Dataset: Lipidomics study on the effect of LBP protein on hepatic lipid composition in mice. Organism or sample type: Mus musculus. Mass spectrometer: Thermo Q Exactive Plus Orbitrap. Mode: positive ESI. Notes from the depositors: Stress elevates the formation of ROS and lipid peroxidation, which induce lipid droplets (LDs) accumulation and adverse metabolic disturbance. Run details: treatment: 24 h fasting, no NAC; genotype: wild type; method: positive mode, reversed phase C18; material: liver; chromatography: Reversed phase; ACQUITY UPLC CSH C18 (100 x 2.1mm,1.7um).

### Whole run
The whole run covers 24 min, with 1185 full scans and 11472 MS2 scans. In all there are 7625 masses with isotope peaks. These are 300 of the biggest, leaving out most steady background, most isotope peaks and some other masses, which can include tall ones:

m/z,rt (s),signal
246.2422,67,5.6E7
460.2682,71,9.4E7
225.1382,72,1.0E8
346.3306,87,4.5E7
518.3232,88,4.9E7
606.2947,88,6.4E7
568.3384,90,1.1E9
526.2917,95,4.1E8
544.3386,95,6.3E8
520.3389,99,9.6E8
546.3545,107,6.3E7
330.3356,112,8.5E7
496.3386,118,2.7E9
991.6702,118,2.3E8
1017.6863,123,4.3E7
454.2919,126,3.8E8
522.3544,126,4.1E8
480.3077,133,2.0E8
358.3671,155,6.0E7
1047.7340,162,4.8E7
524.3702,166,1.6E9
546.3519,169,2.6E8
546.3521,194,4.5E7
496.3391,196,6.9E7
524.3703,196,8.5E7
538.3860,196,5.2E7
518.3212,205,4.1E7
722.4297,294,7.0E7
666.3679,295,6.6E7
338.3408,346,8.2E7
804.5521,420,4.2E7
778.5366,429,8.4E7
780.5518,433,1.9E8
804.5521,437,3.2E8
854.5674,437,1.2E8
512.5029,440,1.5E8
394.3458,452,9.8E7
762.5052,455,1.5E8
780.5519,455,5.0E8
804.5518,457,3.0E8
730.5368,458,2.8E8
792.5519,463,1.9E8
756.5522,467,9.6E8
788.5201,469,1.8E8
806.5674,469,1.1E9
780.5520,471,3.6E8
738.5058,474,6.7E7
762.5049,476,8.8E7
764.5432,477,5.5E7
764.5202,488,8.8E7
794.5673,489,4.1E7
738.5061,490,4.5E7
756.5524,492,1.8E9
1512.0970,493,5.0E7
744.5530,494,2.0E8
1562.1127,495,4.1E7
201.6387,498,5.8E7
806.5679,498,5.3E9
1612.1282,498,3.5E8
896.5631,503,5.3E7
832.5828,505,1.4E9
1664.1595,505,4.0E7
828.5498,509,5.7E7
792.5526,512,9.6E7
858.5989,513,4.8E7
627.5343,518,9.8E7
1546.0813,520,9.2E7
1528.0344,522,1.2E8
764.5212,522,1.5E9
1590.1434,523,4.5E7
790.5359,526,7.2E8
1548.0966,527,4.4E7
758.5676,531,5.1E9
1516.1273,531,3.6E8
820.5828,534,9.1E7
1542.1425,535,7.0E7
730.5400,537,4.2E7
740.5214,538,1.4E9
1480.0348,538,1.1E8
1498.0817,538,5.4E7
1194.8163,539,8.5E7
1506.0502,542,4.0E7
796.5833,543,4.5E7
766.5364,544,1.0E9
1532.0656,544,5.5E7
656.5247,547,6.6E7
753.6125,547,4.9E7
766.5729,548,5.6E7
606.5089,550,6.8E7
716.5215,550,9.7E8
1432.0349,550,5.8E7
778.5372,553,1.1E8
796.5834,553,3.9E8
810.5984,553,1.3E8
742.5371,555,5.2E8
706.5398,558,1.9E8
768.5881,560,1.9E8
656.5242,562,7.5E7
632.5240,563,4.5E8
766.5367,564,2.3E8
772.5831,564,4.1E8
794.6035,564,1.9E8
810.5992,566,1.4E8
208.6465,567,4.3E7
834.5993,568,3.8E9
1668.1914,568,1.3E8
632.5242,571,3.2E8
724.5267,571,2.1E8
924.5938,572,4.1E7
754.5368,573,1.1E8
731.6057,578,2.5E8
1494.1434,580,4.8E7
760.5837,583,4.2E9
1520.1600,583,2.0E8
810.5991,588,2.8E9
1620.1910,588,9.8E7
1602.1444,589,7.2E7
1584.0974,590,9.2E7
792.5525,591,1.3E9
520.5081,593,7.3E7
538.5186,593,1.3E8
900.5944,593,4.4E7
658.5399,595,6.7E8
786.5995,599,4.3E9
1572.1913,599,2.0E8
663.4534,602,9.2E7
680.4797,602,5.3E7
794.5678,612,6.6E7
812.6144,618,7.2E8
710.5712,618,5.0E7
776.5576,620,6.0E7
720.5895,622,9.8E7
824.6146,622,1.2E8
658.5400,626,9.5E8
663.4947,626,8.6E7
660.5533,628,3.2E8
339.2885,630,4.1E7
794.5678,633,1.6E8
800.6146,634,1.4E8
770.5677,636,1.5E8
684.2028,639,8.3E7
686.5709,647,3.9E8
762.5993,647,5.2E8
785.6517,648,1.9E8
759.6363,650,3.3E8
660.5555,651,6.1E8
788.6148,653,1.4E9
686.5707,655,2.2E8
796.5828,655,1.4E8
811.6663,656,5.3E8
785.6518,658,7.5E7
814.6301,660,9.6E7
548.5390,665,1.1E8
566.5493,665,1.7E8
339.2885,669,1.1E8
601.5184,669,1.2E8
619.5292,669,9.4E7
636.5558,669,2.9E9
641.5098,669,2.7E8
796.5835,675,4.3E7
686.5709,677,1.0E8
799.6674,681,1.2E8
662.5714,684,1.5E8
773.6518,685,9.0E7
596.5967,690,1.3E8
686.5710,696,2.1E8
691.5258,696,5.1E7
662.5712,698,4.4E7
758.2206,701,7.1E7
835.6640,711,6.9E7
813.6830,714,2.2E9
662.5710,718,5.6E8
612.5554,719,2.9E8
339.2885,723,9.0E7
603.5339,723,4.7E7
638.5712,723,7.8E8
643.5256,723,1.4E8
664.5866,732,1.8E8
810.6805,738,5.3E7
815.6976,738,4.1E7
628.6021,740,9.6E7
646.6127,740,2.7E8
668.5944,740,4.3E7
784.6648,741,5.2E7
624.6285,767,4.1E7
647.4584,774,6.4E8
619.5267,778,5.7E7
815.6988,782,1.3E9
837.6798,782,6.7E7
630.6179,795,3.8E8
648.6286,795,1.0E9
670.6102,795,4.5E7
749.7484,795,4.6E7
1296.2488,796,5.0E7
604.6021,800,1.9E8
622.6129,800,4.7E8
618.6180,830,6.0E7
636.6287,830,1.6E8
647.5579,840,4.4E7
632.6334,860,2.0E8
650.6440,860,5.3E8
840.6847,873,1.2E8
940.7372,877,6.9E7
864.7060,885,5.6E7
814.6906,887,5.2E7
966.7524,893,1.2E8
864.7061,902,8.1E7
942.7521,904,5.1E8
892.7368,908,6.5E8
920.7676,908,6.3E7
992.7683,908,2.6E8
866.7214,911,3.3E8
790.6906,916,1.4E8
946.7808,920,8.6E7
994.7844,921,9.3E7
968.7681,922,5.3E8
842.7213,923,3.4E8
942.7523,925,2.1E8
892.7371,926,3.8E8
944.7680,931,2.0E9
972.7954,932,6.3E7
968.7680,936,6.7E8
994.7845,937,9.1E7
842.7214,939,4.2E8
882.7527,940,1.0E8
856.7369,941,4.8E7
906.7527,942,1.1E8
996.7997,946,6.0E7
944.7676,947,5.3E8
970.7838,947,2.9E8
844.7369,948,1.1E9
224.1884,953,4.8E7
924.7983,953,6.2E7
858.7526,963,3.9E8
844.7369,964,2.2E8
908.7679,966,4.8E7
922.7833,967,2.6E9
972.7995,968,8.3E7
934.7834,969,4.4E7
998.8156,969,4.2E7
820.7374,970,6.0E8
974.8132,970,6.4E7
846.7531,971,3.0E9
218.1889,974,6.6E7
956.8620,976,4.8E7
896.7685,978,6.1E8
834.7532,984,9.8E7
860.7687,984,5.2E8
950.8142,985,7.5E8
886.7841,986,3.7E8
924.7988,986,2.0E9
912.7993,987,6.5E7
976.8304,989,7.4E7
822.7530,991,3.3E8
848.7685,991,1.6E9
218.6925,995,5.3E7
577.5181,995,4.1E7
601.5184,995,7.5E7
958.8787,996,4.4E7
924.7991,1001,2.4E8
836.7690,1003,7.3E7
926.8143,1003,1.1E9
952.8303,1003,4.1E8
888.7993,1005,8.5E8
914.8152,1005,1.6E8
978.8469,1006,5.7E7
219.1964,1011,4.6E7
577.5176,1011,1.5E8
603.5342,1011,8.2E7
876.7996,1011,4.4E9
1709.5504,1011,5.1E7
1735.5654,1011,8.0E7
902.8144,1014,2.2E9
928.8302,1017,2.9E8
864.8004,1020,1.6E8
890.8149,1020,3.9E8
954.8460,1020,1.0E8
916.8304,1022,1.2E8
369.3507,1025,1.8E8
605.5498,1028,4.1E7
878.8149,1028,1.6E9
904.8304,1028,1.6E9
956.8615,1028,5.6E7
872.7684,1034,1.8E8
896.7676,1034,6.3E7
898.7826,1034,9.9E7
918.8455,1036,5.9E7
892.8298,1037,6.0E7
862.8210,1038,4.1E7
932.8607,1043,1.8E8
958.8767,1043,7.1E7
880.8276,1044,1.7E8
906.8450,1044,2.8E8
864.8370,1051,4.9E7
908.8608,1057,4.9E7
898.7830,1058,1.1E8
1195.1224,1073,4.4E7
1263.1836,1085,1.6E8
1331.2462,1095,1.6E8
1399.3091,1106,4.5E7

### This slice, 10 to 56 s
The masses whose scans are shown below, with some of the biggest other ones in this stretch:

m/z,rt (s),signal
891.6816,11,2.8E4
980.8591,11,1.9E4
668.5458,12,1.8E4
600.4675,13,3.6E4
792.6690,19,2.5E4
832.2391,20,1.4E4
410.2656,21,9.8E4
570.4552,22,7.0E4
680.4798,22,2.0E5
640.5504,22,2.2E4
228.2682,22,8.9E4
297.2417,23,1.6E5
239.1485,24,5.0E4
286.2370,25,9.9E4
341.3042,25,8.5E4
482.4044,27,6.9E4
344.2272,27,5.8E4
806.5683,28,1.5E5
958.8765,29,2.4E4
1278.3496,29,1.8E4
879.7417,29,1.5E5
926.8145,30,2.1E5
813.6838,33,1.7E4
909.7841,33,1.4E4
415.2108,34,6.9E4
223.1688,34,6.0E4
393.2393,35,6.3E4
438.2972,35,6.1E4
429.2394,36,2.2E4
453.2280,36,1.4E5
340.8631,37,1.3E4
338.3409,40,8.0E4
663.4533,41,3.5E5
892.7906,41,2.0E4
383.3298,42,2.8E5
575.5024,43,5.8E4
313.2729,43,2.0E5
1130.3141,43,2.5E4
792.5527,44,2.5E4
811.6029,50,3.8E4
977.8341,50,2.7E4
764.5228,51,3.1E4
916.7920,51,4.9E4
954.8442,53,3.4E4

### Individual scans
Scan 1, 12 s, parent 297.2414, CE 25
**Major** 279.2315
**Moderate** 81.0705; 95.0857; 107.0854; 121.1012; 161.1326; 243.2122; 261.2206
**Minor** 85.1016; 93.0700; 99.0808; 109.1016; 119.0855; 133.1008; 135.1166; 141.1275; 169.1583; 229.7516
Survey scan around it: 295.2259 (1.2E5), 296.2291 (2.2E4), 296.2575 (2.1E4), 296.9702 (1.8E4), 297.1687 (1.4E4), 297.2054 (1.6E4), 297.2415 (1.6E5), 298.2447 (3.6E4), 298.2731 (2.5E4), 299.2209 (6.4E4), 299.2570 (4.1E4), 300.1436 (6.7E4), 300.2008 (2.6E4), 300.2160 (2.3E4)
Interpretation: Ion formula C18H33O3+; adduct and structure open.
Annotated peaks: 81.0705 C6H9+; 85.1016 C6H13+; 93.0700 C7H9+; 95.0857 C7H11+; 99.0808 C6H11O+; 107.0854 C8H11+; 109.1016 C8H13+; 119.0855 C9H11+; 121.1012 C9H13+; 133.1008 C10H13+; 135.1166 C10H15+; 141.1275 C9H17O+; 161.1326 C12H17+; 169.1583 C11H21O+; 243.2122 C18H27+ (3 H2O lost); 261.2206 C18H29O+ (2 H2O lost); 279.2315 C18H31O2+ (H2O lost)

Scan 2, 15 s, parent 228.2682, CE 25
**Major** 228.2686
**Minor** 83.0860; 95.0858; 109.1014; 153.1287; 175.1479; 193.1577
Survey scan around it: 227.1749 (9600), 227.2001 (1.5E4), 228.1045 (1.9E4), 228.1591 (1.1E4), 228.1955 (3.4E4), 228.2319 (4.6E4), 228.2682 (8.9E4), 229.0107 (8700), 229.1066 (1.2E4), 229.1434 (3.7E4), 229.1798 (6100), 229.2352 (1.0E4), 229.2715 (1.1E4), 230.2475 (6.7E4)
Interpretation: Ion formula probably C15H34N+. The spectrum may be mixed.

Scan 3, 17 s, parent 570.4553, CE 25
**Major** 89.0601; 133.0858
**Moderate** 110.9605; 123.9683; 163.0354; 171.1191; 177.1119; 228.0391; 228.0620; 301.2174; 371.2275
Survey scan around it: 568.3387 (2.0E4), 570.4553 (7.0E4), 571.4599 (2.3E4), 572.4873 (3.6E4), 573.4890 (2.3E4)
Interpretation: Ion C29H64NO9+, likely [M+NH4]+ of C29H60O9; structure open. Likely class: Organooxygen compounds.
Annotated peaks: 89.0601 C4H9O2+; 133.0858 C6H13O3+; 177.1119 C8H17O4+; 301.2174 C20H29O2+; 371.2275 C16H35O9+
Structure candidates for C29H60O9 [M+NH4]+, most likely first: CCCCCCCCCCCC(C)OCCOCCOCCOCCOCCOCCOCCOCCO, p=0.26; CCCCCCCCCCCCCOCCOCCOCCOCCOCCOCCOCCOCCO, p=0.14; CCCCCCCCCCC(CC)OCCOCCOCCOCCOCCOCCOCCOCCO (in silico), p=0.04; CCCCCCC(CCCCCC)OCCOCCOCCOCCOCCOCCOCCOCCO (in silico), p=0.03; something else, p=0.53

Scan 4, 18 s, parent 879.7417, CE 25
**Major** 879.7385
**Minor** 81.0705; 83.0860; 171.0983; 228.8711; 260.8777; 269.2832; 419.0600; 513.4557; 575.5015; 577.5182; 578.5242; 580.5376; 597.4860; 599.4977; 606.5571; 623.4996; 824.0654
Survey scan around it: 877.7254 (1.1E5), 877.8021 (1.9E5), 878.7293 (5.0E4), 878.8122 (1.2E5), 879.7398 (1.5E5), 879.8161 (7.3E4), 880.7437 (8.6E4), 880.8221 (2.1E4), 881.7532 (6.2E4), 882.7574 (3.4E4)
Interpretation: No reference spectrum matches. No formula scored well. Low-mass fragments fit 83.0860 C6H11+, 81.0705 C6H9+.

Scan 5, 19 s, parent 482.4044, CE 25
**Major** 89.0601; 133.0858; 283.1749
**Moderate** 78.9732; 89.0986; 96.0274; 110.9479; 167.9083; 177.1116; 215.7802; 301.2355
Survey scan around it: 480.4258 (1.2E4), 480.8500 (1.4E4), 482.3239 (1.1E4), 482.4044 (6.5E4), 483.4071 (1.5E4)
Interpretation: Ion C25H56NO7+, likely [M+NH4]+ of C25H52O7; structure open. Likely class: Organooxygen compounds. A better scan would help confirm this.
Annotated peaks: 283.1749 C12H27O7+
Structure candidates for C25H52O7 [M+NH4]+, most likely first: CCCCCCCCCCCCCOCCOCCOCCOCCOCCOCCO, p=0.25; CCCCCCCCCCCC(C)OCCOCCOCCOCCOCCOCCO (in silico), p=0.05; something else, p=0.70

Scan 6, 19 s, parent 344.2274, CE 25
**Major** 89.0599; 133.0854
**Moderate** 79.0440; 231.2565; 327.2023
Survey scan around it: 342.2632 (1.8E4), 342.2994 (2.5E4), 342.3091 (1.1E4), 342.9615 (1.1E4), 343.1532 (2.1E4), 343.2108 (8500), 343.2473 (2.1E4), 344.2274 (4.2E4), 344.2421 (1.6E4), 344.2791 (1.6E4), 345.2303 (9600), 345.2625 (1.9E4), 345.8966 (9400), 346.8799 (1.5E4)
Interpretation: [M+NH4]+ of C14H30O8; best candidate, uncertain: heptaethylene glycol, OCCOCCOCCOCCOCCOCCOCCO. A better scan would help confirm this.
Annotated peaks: 89.0599 C4H9O2+; 133.0854 C6H13O3+; 327.2023 C14H31O8+ (NH3 lost)
Structure candidates for C14H30O8 [M+NH4]+, most likely first: heptaethylene glycol, OCCOCCOCCOCCOCCOCCOCCO, p=0.58; something else, p=0.42

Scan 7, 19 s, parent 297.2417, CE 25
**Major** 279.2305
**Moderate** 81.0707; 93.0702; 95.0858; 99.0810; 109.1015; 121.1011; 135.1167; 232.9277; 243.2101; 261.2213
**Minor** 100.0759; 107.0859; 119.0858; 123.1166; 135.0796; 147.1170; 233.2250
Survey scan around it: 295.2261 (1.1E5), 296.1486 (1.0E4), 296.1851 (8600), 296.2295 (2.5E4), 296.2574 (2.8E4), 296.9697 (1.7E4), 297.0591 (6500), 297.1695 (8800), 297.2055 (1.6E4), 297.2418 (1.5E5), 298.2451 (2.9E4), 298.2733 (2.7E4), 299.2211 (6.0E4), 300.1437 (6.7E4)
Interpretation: Ion formula C18H33O3+; adduct and structure open.
Annotated peaks: 81.0707 C6H9+; 93.0702 C7H9+; 95.0858 C7H11+; 99.0810 C6H11O+; 107.0859 C8H11+; 109.1015 C8H13+; 119.0858 C9H11+; 121.1011 C9H13+; 123.1166 C9H15+; 135.1167 C10H15+; 147.1170 C11H15+; 261.2213 C18H29O+ (2 H2O lost)

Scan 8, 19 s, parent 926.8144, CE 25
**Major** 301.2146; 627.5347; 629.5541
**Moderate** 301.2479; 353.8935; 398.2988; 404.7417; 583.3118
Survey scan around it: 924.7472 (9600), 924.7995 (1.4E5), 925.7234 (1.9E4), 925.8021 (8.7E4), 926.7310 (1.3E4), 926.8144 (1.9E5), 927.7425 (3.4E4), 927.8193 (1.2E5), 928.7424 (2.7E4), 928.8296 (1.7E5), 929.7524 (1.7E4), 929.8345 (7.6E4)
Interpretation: Ion formula probably C59H108NO6+.

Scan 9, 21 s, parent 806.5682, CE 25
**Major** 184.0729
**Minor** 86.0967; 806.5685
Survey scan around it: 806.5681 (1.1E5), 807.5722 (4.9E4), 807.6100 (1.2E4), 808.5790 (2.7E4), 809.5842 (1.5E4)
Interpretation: Level 3: PC 38:6 | C46H80NO8P | [M+H]+. Only the total of carbons and double bonds is known.
Annotated peaks: 86.0967 C5H12N+; 184.0729 C5H15NO4P+; 806.5685 C46H81NO8P+ precursor

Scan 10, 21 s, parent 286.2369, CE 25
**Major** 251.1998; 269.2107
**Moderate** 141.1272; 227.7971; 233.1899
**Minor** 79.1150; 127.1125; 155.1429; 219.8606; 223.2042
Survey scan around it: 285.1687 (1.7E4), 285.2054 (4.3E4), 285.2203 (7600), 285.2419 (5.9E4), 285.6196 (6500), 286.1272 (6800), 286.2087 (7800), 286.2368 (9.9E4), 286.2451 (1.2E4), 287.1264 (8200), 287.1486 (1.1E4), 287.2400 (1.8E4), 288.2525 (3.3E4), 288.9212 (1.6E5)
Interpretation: Ion formula C16H32NO3+; adduct and structure open. A better scan would help confirm this.

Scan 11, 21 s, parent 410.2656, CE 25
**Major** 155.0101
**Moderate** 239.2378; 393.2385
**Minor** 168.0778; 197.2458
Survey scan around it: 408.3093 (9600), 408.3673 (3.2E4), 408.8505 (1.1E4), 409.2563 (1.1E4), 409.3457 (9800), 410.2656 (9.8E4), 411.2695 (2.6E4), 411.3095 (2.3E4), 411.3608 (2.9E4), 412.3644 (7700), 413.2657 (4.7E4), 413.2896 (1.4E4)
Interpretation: Tentatively CPA(16:0/0:0), CCCCCCCCCCCCCCCC(=O)OCC1COP(=O)(O)O1 or a related isomer (C19H37O6P, [M+NH4]+). A better scan would help confirm this.
Annotated peaks: 155.0101 C3H8O5P+; 168.0778 C5H15NO3P+; 239.2378 C16H31O+

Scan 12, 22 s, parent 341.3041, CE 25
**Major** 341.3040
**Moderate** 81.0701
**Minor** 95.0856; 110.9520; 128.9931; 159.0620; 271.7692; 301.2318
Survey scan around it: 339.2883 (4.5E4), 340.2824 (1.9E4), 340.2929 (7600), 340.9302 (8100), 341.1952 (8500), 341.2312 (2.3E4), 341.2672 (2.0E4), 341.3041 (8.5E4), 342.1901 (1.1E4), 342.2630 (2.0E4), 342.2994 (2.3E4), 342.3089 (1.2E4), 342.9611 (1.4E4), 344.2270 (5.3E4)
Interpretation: Ion formula probably C21H41O3+. Possibly formed in the source.

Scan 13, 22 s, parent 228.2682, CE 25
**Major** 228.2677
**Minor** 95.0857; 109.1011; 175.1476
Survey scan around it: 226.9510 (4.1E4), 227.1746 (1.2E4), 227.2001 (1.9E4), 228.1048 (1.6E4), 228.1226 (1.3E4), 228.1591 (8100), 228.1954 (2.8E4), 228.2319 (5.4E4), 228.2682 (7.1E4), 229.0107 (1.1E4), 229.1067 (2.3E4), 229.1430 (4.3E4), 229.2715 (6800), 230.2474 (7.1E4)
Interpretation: Ion formula probably C15H34N+. The spectrum may be mixed.

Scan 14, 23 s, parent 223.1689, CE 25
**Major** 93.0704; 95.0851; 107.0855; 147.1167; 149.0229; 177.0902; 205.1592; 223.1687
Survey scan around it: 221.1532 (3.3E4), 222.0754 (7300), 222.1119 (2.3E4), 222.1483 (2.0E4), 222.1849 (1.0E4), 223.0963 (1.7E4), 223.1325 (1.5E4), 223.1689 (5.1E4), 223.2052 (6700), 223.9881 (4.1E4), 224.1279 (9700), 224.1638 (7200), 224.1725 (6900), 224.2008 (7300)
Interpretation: Ion formula C14H23O2+; adduct and structure open.
Annotated peaks: 93.0704 C7H9+; 95.0851 C7H11+; 107.0855 C8H11+; 147.1167 C11H15+ (C3H8O2 lost); 205.1592 C14H21O+ (H2O lost); 223.1687 C14H23O2+ precursor
Structure candidates for C14H22O2 [M+H]+, most likely first: 2-hydroxy-8-methyltricyclo[7.3.1.02,7]tridecan-13-one, CC1C2CCCC(C2=O)C2(O)CCCCC12, p=0.16; CC(=O)C=C(C)C12OC1(C)CCCC2(C)C, p=0.09; CC(=O)C1CCC2(C)CCC(=O)C(C)C2C1, p=0.05; something else, p=0.70

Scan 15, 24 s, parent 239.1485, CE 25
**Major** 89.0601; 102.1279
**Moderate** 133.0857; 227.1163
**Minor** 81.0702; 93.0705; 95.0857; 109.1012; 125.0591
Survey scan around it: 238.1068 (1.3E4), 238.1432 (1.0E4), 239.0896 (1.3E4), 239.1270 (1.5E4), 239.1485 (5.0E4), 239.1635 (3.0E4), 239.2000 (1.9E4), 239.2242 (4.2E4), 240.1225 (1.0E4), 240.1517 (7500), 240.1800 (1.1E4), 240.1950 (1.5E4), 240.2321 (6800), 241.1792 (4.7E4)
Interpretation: Ion formula probably C10H23O6+. Much of the strong signal is not assigned to this ion. The spectrum may be mixed.

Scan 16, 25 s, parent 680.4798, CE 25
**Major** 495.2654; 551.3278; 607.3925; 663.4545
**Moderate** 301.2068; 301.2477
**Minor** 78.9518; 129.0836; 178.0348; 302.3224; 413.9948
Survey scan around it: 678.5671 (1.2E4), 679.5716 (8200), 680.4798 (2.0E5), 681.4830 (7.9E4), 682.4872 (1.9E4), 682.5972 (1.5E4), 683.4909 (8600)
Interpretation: Likely Tris(2,4-di-tert-butylphenyl)phosphate, CC(C)(C)c1ccc(OP(=O)(Oc2ccc(C(C)(C)C)cc2C(C)(C)C)Oc2ccc(C(C)(C)C)cc2C(C)(C)C)c(C(C)(C)C)c1 or a close isomer (C42H63O4P, [M+NH4]+). Likely class: Organic phosphoric acids and derivatives.
Annotated peaks: 495.2654 C30H40O4P+; 551.3278 C34H48O4P+; 607.3925 C38H56O4P+ (C4H11N lost); 663.4545 C42H64O4P+ (NH3 lost)
Structure candidates for C42H63O4P [M+NH4]+, most likely first: Tris(2,4-di-tert-butylphenyl)phosphate, CC(C)(C)c1ccc(OP(=O)(Oc2ccc(C(C)(C)C)cc2C(C)(C)C)Oc2ccc(C(C)(C)C)cc2C(C)(C)C)c(C(C)(C)C)c1, p=0.35; tris(3,5-ditert-butylphenyl) phosphate, CC(C)(C)c1cc(OP(=O)(Oc2cc(C(C)(C)C)cc(C(C)(C)C)c2)Oc2cc(C(C)(C)C)cc(C(C)(C)C)c2)cc(C(C)(C)C)c1, p=0.04; something else, p=0.61

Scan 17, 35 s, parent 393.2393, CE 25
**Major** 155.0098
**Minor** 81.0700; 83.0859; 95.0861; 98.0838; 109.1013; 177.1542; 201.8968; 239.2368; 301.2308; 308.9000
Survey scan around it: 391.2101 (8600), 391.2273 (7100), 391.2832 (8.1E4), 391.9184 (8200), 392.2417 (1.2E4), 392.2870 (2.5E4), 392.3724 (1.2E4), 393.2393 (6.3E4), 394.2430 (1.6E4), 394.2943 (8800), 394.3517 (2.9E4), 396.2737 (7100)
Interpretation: Ion formula probably C19H38O6P+.
Annotated peaks: 81.0700 C6H9+; 83.0859 C6H11+; 95.0861 C7H11+; 109.1013 C8H13+; 155.0098 C3H8O5P+; 239.2368 C16H31O+

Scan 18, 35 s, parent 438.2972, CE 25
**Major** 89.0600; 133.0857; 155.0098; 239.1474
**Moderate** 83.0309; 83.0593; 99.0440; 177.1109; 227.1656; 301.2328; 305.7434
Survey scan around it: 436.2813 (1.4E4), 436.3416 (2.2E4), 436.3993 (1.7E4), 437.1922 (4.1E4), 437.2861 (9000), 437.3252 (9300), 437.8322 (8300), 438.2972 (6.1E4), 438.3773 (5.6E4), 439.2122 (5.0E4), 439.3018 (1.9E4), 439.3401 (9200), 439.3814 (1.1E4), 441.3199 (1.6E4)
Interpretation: Ion formula probably C21H45NO6P+. The call may need more than this one scan. The spectrum may be mixed.
Annotated peaks: 99.0440 C5H7O2+; 155.0098 C3H8O5P+; 227.1656 C13H23O3+

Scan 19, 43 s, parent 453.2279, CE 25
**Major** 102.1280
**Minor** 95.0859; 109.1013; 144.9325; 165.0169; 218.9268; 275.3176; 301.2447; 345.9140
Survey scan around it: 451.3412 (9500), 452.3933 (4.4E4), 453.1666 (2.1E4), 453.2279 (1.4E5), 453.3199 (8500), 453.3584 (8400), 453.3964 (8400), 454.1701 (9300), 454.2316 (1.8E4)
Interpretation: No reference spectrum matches. No formula scored well. Low-mass fragments fit 102.1280 C6H16N+, 95.0859 C7H11+.

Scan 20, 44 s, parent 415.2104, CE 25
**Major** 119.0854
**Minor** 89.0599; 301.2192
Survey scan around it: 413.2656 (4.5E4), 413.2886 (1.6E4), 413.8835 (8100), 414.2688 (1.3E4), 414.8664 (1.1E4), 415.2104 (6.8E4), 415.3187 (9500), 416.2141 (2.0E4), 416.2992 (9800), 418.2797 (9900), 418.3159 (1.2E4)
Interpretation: Ion formula probably C24H31O6+.
Annotated peaks: 119.0854 C9H11+
Structure candidates, most likely first: Schizandrin, COc1cc2c(c(OC)c1OC)-c1c(cc(OC)c(OC)c1OC)CC(C)(O)C(C)C2 as [M+H-H2O]+, p=0.47; Dimethyldibenzylidene sorbitol, Cc1ccc(C2OC3COC(c4ccc(C)c(C)c4)OC3C(C(O)CO)O2)cc1C as [M+H]+, p=0.08; something else, p=0.45

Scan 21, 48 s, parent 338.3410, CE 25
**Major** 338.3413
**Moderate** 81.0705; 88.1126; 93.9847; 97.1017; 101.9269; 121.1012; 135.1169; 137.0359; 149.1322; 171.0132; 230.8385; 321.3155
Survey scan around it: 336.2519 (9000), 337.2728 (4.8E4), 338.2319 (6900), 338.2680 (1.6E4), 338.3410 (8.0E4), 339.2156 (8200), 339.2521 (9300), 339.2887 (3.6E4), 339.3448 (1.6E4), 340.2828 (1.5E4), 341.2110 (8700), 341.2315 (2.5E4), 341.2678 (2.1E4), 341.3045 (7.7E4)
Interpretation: Ion formula C22H44NO+; adduct and structure open.
Annotated peaks: 81.0705 C6H9+; 88.1126 C5H14N+; 97.1017 C7H13+; 121.1012 C9H13+; 135.1169 C10H15+; 149.1322 C11H17+; 321.3155 C22H41O+ (NH3 lost); 338.3413 C22H44NO+ precursor

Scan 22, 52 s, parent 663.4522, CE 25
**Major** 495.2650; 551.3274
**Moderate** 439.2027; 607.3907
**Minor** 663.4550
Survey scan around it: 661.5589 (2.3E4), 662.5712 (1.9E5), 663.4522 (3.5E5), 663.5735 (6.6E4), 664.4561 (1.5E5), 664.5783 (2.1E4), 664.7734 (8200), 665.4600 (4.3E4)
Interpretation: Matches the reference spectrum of Tris(2,4-di-tert-butylphenyl)phosphate. Formula C42H63O4P, ion [M+H]+, structure CC(C)(C)c1ccc(OP(=O)(Oc2ccc(C(C)(C)C)cc2C(C)(C)C)Oc2ccc(C(C)(C)C)cc2C(C)(C)C)c(C(C)(C)C)c1. Compound class: Organic phosphoric acids and derivatives.
Annotated peaks: 439.2027 C26H32O4P+; 495.2650 C30H40O4P+; 551.3274 C34H48O4P+; 607.3907 C38H56O4P+ (C4H8 lost); 663.4550 C42H64O4P+ precursor

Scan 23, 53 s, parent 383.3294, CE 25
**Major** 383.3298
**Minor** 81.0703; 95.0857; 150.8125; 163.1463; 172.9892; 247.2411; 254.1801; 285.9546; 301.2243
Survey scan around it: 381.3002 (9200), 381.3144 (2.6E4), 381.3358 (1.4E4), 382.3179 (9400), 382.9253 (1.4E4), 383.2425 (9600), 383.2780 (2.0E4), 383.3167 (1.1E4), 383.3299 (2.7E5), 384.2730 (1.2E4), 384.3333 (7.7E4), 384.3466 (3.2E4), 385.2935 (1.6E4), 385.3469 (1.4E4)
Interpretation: Ion formula probably C27H43O+.

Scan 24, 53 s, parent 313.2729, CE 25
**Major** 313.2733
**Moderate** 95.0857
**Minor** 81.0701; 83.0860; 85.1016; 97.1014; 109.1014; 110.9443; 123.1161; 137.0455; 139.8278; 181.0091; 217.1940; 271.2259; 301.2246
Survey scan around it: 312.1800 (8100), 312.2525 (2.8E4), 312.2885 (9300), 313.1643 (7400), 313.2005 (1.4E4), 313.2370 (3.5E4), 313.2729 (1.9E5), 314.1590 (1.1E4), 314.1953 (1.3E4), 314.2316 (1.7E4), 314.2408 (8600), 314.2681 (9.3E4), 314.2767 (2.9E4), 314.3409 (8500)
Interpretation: Ion formula C19H37O3+; adduct and structure open. A better scan would help confirm this.
Annotated peaks: 81.0701 C6H9+; 83.0860 C6H11+; 85.1016 C6H13+; 95.0857 C7H11+; 97.1014 C7H13+; 109.1014 C8H13+; 313.2733 C19H37O3+ precursor

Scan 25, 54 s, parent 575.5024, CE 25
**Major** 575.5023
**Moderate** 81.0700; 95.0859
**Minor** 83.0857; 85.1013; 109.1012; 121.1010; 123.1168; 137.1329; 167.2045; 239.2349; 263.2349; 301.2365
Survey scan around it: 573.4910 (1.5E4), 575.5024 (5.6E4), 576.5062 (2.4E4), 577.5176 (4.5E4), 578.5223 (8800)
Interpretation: Ion C37H67O4+, likely [M+H-H2O]+ of C37H68O5; structure open. Likely class: Glycerolipids.
Annotated peaks: 81.0700 C6H9+; 83.0857 C6H11+; 85.1013 C6H13+; 95.0859 C7H11+; 109.1012 C8H13+; 121.1010 C9H13+; 123.1168 C9H15+; 137.1329 C10H17+; 575.5023 C37H67O4+ precursor

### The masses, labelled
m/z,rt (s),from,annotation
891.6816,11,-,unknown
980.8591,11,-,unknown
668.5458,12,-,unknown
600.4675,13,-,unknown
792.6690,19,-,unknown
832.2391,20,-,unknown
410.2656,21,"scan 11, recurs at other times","tentatively CPA(16:0/0:0) or an isomer, C19H37O6P [M+NH4]+ (perhaps background, or a peak's tail)"
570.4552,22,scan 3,probably C29H60O9 [M+NH4]+
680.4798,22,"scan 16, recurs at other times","likely Tris(2,4-di-tert-butylphenyl)phosphate or an isomer, C42H63O4P [M+NH4]+, usually a lab contaminant (perhaps background, or a peak's tail)"
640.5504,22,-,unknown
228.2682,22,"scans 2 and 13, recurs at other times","tentatively C15H34N+ (the spectrum may be mixed) (perhaps background, or a peak's tail)"
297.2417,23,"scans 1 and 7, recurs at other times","C18H33O3+ (perhaps background, or a peak's tail)"
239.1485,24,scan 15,tentatively C10H23O6+ (the spectrum may be mixed)
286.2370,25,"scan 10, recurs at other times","probably C16H32NO3+ (perhaps background, or a peak's tail)"
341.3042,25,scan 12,tentatively C21H41O3+
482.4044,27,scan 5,probably C25H52O7 [M+NH4]+
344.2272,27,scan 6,"tentatively heptaethylene glycol, C14H30O8 [M+NH4]+, usually a lab contaminant"
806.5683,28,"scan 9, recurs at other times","PC 38:6, C46H80NO8P [M+H]+ (perhaps background, or a peak's tail)"
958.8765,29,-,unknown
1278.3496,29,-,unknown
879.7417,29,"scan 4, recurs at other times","unknown (perhaps background, or a peak's tail)"
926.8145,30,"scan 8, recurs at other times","tentatively C59H108NO6+ (perhaps background, or a peak's tail)"
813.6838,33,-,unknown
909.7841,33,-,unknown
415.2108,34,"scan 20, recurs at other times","tentatively C24H31O6+ (perhaps background, or a peak's tail)"
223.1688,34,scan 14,C14H23O2+
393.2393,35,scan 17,tentatively C19H38O6P+
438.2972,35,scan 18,tentatively C21H45NO6P+ (the spectrum may be mixed)
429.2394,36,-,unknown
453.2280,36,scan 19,unknown
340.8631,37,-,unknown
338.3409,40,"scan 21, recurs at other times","C22H44NO+ (perhaps background, or a peak's tail)"
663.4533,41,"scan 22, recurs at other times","putatively Tris(2,4-di-tert-butylphenyl)phosphate, C42H63O4P [M+H]+, usually a lab contaminant (perhaps background, or a peak's tail)"
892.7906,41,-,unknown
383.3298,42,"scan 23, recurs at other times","tentatively C27H43O+ (perhaps background, or a peak's tail)"
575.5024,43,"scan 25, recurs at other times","probably C37H68O5 [M+H-H2O]+ (perhaps background, or a peak's tail)"
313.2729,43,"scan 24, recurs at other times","probably C19H37O3+ (perhaps background, or a peak's tail)"
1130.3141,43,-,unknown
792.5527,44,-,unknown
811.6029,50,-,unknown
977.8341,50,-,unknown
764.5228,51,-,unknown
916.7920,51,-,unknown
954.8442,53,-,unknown